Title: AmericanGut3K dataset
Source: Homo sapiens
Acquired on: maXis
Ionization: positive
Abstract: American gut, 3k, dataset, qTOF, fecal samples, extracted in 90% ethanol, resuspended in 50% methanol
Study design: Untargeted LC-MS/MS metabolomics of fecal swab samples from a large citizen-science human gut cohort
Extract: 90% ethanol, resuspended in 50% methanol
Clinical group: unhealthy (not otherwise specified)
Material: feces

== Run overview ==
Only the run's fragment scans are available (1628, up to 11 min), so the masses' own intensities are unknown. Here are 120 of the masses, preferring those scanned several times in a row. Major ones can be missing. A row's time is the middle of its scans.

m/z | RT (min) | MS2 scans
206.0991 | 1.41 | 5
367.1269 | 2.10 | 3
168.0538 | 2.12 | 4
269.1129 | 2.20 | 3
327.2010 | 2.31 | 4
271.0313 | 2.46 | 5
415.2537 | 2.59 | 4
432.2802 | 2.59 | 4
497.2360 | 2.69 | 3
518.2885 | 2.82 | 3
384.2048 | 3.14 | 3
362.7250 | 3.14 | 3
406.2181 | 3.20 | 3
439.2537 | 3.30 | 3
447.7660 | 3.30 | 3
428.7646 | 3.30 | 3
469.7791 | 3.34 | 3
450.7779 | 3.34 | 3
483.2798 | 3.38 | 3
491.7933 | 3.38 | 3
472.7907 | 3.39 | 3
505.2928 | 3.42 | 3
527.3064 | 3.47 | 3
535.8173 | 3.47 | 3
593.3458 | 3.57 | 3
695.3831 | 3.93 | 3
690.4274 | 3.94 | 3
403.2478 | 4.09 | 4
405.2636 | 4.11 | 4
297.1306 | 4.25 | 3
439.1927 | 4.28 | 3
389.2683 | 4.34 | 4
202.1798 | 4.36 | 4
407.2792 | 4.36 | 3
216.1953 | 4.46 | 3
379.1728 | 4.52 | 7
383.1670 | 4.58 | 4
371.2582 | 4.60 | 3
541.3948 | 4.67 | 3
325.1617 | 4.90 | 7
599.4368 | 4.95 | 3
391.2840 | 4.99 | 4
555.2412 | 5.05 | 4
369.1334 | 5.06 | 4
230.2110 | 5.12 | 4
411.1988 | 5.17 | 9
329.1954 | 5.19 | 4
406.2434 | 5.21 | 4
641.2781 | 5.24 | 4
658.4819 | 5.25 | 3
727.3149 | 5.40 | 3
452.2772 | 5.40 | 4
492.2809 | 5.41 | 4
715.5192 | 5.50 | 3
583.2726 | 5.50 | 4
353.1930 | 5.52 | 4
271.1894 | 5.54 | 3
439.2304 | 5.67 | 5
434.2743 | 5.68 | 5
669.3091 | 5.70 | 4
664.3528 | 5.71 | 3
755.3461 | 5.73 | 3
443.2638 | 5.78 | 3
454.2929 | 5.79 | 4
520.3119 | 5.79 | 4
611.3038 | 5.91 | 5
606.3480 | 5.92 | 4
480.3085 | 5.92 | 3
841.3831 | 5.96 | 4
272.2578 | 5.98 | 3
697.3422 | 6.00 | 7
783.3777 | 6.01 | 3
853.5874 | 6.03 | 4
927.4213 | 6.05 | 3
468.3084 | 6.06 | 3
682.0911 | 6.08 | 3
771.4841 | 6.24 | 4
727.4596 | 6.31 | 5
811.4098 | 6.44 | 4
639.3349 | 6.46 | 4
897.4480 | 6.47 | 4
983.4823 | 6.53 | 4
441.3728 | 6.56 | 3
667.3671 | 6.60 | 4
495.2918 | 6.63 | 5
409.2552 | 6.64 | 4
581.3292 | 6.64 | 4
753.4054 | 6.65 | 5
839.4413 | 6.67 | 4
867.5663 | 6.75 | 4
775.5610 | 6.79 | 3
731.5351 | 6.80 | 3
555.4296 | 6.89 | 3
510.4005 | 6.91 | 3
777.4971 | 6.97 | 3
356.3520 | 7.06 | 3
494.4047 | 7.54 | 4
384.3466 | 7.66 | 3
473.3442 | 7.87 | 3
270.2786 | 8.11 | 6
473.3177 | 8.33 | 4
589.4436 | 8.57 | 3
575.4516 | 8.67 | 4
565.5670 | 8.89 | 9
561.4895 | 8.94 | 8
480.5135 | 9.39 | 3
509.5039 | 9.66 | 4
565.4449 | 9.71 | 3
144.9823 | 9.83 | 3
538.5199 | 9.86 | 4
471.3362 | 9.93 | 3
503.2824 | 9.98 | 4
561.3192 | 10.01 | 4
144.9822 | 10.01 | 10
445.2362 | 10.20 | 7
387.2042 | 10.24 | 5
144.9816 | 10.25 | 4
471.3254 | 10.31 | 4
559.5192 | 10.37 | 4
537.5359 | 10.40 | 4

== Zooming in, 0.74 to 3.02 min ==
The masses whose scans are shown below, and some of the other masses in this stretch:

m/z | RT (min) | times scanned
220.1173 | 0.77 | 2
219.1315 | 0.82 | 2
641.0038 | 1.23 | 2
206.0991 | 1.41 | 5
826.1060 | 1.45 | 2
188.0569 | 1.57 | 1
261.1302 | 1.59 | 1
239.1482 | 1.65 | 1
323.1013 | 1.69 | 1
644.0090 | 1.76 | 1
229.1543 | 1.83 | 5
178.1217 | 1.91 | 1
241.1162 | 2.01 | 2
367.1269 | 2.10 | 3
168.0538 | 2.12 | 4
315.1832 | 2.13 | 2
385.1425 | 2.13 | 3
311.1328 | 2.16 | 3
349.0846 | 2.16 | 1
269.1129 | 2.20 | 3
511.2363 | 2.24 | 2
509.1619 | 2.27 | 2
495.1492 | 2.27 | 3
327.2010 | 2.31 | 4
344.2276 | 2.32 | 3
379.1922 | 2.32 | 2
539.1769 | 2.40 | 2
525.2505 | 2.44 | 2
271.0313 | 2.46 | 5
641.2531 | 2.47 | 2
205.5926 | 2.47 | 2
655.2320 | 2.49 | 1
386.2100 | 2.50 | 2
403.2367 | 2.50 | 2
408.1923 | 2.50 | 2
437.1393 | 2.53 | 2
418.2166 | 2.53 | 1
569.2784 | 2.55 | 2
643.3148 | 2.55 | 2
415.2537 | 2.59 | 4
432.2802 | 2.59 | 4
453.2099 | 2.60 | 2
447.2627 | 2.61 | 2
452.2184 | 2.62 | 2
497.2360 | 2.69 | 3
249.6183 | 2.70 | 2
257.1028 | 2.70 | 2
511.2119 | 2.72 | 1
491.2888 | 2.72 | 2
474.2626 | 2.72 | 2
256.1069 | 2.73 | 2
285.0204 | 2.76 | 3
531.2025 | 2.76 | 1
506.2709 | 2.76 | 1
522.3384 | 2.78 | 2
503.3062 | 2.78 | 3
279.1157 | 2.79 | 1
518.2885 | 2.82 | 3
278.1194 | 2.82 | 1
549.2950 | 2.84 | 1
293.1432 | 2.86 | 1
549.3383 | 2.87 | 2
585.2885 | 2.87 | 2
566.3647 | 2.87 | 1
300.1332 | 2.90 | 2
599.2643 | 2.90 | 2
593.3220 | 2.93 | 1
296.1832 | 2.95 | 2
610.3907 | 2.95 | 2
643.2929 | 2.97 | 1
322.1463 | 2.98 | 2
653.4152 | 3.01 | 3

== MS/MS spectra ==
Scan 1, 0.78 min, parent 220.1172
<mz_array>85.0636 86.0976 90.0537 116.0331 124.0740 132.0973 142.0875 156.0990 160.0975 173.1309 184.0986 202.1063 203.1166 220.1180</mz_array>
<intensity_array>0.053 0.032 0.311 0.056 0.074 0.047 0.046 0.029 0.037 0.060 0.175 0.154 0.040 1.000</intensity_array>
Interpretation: The ion is C9H18NO5+. This scan alone may not settle the call.

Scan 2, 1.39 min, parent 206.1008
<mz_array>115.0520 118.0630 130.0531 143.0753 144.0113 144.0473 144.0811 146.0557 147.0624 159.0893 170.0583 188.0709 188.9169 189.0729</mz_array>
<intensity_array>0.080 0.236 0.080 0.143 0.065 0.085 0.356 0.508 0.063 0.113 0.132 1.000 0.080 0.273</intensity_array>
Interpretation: By mass alone: 144.0811 C10H10N+. Formula: undetermined. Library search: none.

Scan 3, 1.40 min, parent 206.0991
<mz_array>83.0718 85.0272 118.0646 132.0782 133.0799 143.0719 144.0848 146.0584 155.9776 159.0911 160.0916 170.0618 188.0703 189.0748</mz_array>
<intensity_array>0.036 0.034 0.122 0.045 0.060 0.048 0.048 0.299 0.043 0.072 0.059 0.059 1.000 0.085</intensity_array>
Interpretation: By mass alone: 118.0646 C8H8N+. Formula: undetermined. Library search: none.

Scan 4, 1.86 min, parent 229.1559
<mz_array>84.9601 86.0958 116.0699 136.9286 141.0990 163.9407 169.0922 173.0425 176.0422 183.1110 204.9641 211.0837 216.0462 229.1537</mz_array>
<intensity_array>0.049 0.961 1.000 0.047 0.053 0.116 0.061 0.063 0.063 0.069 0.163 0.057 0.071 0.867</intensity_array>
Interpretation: Ion C11H21N2O3+, likely [M+H]+ of C11H20N2O3; structure open. Class: Carboxylic acids and derivatives. This scan alone may not settle the call.
Annotated peaks: 86.0958 C5H12N+; 116.0699 C5H10NO2+; 229.1537 C11H21N2O3+ (precursor)
Ranked candidates for C11H20N2O3 [M+H]+: H-Ile-Pro-OH, CCC(C)C(N)C(=O)N1CCCC1C(=O)O, p=0.15; Leucylproline, CC(C)CC(N)C(=O)N1CCCC1C(=O)O, p=0.08; not listed, p=0.77

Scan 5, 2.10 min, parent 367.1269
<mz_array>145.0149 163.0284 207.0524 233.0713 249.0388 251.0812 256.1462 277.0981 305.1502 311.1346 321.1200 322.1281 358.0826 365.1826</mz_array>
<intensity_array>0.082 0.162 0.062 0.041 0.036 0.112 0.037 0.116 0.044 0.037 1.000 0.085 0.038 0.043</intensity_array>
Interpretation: Ion formula probably C20H19N2O5+. This scan alone may not settle the call.

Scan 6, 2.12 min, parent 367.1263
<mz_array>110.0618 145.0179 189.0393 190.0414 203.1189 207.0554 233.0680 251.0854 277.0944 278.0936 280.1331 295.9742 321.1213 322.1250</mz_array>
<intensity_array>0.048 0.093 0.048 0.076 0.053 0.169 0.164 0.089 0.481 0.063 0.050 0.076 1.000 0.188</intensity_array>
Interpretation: Ion formula probably C20H19N2O5+. This scan alone may not settle the call.
Annotated peaks: 207.0554 C13H7N2O+; 233.0680 C12H11NO4+•; 277.0944 C14H15NO5+•; 280.1331 C18H18NO2+; 321.1213 C19H17N2O3+

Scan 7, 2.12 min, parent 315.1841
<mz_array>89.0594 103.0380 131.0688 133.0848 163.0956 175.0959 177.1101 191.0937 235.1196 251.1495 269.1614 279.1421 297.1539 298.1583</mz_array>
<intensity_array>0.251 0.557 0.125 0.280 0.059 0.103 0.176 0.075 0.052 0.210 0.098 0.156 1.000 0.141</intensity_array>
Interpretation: Likely magnesium adduct ion: MgC15H31O3S+.

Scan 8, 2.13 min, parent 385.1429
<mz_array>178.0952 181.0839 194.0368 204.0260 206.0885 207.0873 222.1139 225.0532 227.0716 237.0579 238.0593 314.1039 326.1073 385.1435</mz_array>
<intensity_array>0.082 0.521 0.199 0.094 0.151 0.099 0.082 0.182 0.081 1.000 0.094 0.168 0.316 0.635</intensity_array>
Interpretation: Ion formula probably C17H25N2O6S+. This scan alone may not settle the call.
Annotated peaks: 237.0579 C12H13O3S+; 314.1039 C14H20NO5S+; 385.1435 C17H25N2O6S+ (precursor)

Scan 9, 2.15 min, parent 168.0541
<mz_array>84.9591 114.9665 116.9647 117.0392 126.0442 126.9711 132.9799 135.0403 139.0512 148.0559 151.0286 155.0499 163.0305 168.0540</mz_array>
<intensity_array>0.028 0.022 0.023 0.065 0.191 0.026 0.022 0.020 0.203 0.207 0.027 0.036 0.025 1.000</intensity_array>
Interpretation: Losses from the precursor: C2H2O to 126.0442. Formula: undetermined. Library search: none.

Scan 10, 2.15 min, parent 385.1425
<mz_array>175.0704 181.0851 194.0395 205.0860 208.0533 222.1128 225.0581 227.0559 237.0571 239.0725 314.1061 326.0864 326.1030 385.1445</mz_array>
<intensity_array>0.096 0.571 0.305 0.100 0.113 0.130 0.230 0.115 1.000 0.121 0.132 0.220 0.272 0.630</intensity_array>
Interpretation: Ion formula probably C17H25N2O6S+. This scan alone may not settle the call.
Annotated peaks: 175.0704 C6H11N2O4+; 181.0851 C10H13O3+; 194.0395 C10H10O2S+•; 205.0860 C12H13O3+; 222.1128 C12H16NO3+; 225.0581 C11H13O3S+; 227.0559 C10H11O6+; 237.0571 C12H13O3S+; 239.0725 C12H15O3S+; 314.1061 C14H20NO5S+; 326.1030 C15H20NO5S+; 385.1445 C17H25N2O6S+ (precursor)

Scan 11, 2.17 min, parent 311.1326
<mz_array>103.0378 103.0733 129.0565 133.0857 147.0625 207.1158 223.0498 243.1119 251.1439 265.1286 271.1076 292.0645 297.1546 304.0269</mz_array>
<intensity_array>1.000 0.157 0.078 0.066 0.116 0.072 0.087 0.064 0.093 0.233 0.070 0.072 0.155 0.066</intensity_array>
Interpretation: Ion formula probably C12H23O9+.
Annotated peaks: 103.0378 C4H7O3+; 133.0857 C6H13O3+; 265.1286 C11H21O7+

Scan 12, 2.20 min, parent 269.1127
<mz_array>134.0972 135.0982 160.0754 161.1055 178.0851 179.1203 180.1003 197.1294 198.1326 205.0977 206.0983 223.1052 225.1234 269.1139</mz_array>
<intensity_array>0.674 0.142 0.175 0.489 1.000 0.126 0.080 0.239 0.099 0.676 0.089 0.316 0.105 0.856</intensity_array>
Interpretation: Ion formula probably C12H17N2O5+. This scan alone may not settle the call.

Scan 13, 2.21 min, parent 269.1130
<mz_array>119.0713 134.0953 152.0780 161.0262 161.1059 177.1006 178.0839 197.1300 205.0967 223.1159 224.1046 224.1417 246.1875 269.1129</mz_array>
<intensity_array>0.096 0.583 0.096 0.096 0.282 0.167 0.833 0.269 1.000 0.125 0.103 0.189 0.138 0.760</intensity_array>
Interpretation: Ion C12H17N2O5+, likely [M+H]+ of C12H16N2O5; structure open. This scan alone may not settle the call.
Annotated peaks: 134.0953 C9H12N+; 161.1059 C10H13N2+; 205.0967 C11H13N2O2+; 269.1129 C12H17N2O5+ (precursor)
Ranked candidates for C12H16N2O5 [M+H]+: NC(CCCCn1c(C=O)ccc1C(=O)O)C(=O)O (in silico), p=0.17; not listed, p=0.83

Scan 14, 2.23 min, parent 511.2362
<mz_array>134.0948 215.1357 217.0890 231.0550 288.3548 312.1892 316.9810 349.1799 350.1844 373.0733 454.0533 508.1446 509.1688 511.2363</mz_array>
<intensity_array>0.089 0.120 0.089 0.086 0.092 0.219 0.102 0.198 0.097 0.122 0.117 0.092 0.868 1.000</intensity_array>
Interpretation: Ion formula probably C20H40NaO13+. This ion alone may not settle the call.

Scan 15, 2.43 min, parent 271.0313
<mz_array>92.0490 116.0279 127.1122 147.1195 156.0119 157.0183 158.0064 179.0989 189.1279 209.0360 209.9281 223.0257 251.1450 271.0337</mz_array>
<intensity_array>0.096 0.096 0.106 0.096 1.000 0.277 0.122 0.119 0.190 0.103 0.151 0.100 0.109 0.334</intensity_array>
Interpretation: [M+H]+ of C9H10N4O2S2; best candidate, uncertain: sulfamethizole, Cc1nnc(NS(=O)(=O)c2ccc(N)cc2)s1.

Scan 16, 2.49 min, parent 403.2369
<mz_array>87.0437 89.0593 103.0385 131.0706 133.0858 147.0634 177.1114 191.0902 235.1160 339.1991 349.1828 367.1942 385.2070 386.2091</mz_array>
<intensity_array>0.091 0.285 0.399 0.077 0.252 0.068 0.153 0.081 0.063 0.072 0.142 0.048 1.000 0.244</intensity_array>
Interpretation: Likely magnesium adduct ion: MgC14H36N4O6Na+.

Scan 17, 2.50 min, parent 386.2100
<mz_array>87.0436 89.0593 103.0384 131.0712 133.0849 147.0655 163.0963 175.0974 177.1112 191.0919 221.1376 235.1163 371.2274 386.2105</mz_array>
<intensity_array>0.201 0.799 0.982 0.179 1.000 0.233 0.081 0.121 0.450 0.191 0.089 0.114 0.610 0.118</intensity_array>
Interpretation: Likely magnesium adduct ion: MgC13H34N2O9+.

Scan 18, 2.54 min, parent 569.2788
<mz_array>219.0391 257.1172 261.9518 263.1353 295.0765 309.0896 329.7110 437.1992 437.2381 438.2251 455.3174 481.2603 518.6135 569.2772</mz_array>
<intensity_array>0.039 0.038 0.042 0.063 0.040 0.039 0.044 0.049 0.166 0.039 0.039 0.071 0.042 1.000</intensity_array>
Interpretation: Losses from the precursor: C5H8O4 to 437.2381. Formula: undetermined. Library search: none.

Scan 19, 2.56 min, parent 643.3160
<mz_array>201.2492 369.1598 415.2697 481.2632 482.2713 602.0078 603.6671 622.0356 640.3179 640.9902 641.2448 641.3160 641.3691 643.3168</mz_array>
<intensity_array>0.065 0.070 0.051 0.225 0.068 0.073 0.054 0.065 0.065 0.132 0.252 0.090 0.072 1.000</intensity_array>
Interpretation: Ion formula probably C26H52NaO16+. This scan alone may not settle the call.

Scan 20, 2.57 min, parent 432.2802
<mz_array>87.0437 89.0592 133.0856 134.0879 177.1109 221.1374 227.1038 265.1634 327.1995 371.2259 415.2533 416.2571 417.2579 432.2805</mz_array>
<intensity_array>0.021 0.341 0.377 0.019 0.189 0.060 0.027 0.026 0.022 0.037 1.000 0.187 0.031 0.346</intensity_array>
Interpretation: Likely Nonaethylene glycol, OCCOCCOCCOCCOCCOCCOCCOCCOCCO (C18H38O10, [M+NH4]+).
Annotated peaks: 89.0592 C4H9O2+; 133.0856 C6H13O3+; 177.1109 C8H17O4+; 221.1374 C10H21O5+; 415.2533 C18H39O10+; 432.2805 C18H42NO10+ (precursor)
Ranked candidates for C18H38O10 [M+NH4]+: Nonaethylene glycol, OCCOCCOCCOCCOCCOCCOCCOCCOCCO, p=0.87; not listed, p=0.13

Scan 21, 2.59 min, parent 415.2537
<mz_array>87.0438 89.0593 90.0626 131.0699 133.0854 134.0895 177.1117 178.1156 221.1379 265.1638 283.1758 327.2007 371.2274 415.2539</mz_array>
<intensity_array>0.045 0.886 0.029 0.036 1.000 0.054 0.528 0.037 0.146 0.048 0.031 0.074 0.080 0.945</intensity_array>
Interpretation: Appears at about the same time as scan 20, and the two masses fit one molecule, C18H38O10, as [M+NH4]+ there and [M+H]+ here. Nonaethylene glycol, C18H38O10, [M+H]+, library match (level 2). SMILES OCCOCCOCCOCCOCCOCCOCCOCCOCCO.
Annotated peaks: 87.0438 C4H7O2+; 89.0593 C4H9O2+; 131.0699 C6H11O3+; 133.0854 C6H13O3+; 177.1117 C8H17O4+; 221.1379 C10H21O5+; 265.1638 C12H25O6+; 283.1758 C12H27O7+; 327.2007 C14H31O8+; 371.2274 C16H35O9+; 415.2539 C18H39O10+ (precursor)

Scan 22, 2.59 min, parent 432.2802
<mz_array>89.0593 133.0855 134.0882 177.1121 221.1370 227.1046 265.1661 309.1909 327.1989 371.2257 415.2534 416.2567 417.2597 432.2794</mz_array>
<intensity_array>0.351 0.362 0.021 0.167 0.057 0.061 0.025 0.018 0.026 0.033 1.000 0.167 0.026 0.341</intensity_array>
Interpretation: Likely Nonaethylene glycol, OCCOCCOCCOCCOCCOCCOCCOCCOCCO (C18H38O10, [M+NH4]+). Class: Organooxygen compounds.
Annotated peaks: 89.0593 C4H9O2+; 133.0855 C6H13O3+; 177.1121 C8H17O4+; 221.1370 C10H21O5+; 415.2534 C18H39O10+; 432.2794 C18H42NO10+ (precursor)
Ranked candidates for C18H38O10 [M+NH4]+: Nonaethylene glycol, OCCOCCOCCOCCOCCOCCOCCOCCOCCO, p=0.87; not listed, p=0.13

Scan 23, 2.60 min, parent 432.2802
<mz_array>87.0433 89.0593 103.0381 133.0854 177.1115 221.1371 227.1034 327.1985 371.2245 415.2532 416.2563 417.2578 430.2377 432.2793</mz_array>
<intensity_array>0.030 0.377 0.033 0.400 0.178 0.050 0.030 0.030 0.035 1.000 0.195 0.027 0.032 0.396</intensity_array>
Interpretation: Likely Nonaethylene glycol, OCCOCCOCCOCCOCCOCCOCCOCCOCCO (C18H38O10, [M+NH4]+). Class: Organooxygen compounds.
Annotated peaks: 89.0593 C4H9O2+; 133.0854 C6H13O3+; 177.1115 C8H17O4+; 221.1371 C10H21O5+; 415.2532 C18H39O10+; 432.2793 C18H42NO10+ (precursor)
Ranked candidates for C18H38O10 [M+NH4]+: Nonaethylene glycol, OCCOCCOCCOCCOCCOCCOCCOCCOCCO, p=0.87; not listed, p=0.13

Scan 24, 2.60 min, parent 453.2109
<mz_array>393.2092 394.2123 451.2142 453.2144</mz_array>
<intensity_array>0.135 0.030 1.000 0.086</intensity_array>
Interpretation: Appears at about the same time as scan 20, and the two masses fit one molecule, C18H38O10, as [M+NH4]+ there and [M+K]+ here. That would make the ion C18H38KO10+.

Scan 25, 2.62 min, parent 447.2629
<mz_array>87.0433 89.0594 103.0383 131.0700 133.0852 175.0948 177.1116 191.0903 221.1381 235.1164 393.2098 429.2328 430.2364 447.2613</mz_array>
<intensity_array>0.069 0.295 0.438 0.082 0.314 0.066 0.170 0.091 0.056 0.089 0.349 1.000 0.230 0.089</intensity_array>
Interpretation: By mass alone: 103.0383 C4H7O3+, 89.0594 C4H9O2+, 87.0433 C4H7O2+. Often a marker: 89.0594 (polyethylene glycol unit); isomers are possible. Formula: undetermined. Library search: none.

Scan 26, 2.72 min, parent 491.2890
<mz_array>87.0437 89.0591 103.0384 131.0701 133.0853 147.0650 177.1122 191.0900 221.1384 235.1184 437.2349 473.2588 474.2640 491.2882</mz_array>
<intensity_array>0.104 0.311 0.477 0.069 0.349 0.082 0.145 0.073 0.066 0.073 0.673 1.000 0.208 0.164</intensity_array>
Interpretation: Ion formula probably C28H44O5P+. This spectrum alone may not be enough to confirm it.

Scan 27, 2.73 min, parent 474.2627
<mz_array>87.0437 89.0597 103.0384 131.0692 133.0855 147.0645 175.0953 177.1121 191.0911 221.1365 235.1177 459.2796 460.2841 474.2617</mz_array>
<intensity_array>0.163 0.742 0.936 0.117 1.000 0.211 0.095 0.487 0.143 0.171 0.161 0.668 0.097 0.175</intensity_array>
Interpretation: By mass alone: 103.0384 C4H7O3+, 89.0597 C4H9O2+, 87.0437 C4H7O2+. Often a marker: 89.0597 (polyethylene glycol unit); isomers are possible. Ranked ion formulas (unconfirmed): C23H41NO7P+, score 0.36. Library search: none.

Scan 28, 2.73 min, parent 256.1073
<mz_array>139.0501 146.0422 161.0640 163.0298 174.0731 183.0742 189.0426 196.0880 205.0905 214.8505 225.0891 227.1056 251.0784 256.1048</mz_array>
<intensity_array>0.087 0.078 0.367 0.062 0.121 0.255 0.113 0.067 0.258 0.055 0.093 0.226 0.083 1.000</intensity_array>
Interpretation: Formula: undetermined. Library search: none.

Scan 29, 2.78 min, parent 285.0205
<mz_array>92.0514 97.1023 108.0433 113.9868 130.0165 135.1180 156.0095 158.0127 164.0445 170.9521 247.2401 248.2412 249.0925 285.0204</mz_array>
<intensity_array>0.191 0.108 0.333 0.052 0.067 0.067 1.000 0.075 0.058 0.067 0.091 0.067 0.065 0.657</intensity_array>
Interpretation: Likely Sulfachloropyridazine, Nc1ccc(S(=O)(=O)Nc2ccc(Cl)nn2)cc1 or a close isomer (C10H9ClN4O2S, [M+H]+). Class: Benzene and substituted derivatives. This scan alone may not settle the call.
Annotated peaks: 108.0433 C6H6NO+; 130.0165 C4H5ClN3+; 156.0095 C4H4N4OS+•; 164.0445 C7H6N3O2+; 170.9521 C4ClN4S+; 285.0204 C10H10ClN4O2S+ (precursor)

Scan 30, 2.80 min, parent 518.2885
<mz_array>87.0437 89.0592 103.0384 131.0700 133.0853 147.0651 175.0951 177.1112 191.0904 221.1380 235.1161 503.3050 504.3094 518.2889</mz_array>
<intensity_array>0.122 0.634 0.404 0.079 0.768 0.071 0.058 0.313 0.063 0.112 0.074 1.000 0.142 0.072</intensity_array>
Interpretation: By mass alone: 103.0384 C4H7O3+, 89.0592 C4H9O2+, 87.0437 C4H7O2+. Often a marker: 89.0592 (polyethylene glycol unit); isomers are possible. Formula: undetermined. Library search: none.

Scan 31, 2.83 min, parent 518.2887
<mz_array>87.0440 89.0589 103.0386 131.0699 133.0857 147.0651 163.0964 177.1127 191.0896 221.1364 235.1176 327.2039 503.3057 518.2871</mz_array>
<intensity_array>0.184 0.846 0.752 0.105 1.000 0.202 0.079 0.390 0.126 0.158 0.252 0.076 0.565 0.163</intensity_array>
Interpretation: By mass alone: 103.0386 C4H7O3+, 89.0589 C4H9O2+, 87.0440 C4H7O2+. Often a marker: 89.0589 (polyethylene glycol unit); isomers are possible. Formula: undetermined. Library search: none.

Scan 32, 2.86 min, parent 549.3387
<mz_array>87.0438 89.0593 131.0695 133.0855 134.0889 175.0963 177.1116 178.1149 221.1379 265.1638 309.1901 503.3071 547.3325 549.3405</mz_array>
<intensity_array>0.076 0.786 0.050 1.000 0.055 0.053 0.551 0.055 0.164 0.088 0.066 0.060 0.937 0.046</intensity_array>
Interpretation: By mass alone: 89.0593 C4H9O2+, 87.0438 C4H7O2+. Often a marker: 89.0593 (polyethylene glycol unit); isomers are possible. Formula: undetermined. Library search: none.

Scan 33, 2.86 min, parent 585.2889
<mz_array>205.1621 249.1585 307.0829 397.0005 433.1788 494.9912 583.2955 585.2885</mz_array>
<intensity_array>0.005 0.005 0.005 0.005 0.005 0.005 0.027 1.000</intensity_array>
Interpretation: Ion formula probably C24H50KO13+. This scan alone may not settle the call.

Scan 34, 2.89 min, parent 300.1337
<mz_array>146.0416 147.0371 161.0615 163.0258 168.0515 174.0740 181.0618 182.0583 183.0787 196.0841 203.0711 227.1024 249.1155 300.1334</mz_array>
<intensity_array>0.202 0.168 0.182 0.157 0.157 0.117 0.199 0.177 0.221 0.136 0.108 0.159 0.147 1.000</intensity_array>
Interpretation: Ion formula probably C16H18N3O3+. This scan alone may not settle the call.

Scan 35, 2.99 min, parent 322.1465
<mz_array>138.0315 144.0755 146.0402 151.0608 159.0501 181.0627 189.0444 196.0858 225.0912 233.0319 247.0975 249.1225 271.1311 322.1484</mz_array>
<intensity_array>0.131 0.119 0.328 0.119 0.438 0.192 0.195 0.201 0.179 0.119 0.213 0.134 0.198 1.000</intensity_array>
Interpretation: By mass alone: 144.0755 C5H10N3O2+. Formula: undetermined. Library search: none.

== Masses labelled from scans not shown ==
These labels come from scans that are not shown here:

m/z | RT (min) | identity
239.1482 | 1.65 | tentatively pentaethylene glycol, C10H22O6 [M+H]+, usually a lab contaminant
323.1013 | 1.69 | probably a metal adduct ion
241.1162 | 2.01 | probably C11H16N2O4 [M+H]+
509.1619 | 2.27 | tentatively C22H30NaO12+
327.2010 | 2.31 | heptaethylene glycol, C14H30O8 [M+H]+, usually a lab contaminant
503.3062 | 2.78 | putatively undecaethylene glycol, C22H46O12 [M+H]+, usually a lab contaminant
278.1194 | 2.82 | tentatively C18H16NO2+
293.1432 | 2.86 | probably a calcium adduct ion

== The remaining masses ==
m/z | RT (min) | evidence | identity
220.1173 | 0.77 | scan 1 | probably C9H18NO5+
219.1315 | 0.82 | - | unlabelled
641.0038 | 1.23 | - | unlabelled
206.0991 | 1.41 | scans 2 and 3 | unlabelled
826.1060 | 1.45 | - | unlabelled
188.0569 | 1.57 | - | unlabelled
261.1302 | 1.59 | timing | probably [M+Na]+ of the molecule that gives 239.1482 (tentatively pentaethylene glycol), usually a lab contaminant
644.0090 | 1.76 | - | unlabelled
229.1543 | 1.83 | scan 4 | probably C11H20N2O3 [M+H]+
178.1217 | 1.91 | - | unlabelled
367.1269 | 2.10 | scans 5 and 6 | tentatively C20H19N2O5+
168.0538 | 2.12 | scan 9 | unlabelled
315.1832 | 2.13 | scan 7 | probably a magnesium adduct ion
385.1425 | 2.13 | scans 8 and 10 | tentatively C17H25N2O6S+
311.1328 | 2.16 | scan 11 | tentatively C12H23O9+
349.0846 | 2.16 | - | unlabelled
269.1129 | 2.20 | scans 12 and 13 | probably C12H16N2O5 [M+H]+
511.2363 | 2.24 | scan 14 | tentatively C20H40NaO13+
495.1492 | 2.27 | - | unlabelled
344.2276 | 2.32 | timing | probably [M+NH4]+ of the molecule that gives 327.2010 (heptaethylene glycol), usually a lab contaminant
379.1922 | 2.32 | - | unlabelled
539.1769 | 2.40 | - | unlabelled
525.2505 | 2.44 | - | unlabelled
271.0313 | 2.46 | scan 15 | tentatively sulfamethizole, C9H10N4O2S2 [M+H]+, often an added standard
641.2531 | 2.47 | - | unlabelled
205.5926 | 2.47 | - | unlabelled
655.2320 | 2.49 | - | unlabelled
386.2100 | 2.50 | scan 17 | probably a magnesium adduct ion
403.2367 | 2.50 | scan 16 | probably a magnesium adduct ion
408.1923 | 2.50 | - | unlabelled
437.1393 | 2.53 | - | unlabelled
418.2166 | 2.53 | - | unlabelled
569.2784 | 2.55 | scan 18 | unlabelled
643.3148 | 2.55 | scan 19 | tentatively C26H52NaO16+
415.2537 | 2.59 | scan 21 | putatively Nonaethylene glycol, C18H38O10 [M+H]+, usually a lab contaminant
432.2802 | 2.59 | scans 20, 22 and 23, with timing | probably [M+NH4]+ of the molecule that gives 415.2537 (putatively Nonaethylene glycol), usually a lab contaminant
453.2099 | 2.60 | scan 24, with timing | probably [M+K]+ of the molecule that gives 415.2537 (putatively Nonaethylene glycol), usually a lab contaminant
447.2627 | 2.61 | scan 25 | unlabelled
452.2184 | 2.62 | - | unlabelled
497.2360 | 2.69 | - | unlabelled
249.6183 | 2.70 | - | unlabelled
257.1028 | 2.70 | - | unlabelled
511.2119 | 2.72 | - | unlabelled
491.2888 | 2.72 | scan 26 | tentatively C28H44O5P+
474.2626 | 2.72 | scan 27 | unlabelled
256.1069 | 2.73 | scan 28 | unlabelled
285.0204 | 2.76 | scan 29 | likely Sulfachloropyridazine or an isomer, C10H9ClN4O2S [M+H]+, often an added standard
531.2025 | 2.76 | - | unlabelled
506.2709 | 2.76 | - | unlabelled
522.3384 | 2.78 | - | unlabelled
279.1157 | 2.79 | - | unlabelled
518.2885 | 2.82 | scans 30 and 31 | unlabelled
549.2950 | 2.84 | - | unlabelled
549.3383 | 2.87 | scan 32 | unlabelled
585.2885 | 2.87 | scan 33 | tentatively C24H50KO13+
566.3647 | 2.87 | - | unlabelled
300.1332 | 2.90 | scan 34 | tentatively C16H18N3O3+
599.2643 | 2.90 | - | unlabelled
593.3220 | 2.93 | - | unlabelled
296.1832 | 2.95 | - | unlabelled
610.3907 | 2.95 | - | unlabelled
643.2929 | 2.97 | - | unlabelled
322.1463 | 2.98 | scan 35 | unlabelled
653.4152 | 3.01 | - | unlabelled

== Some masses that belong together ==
- At 1.65 min, 2 masses probably come from one molecule, tentatively pentaethylene glycol (C10H22O6), usually a lab contaminant: 239.1482 [M+H]+ and 261.1302 [M+Na]+.
- At 2.31 min, 2 masses probably come from one molecule, heptaethylene glycol (C14H30O8), usually a lab contaminant: 327.2010 [M+H]+ and 344.2276 [M+NH4]+.
- At 2.59 min, 3 masses probably come from one molecule, putatively Nonaethylene glycol (C18H38O10), usually a lab contaminant: 415.2537 [M+H]+, 432.2802 [M+NH4]+ and 453.2099 [M+K]+.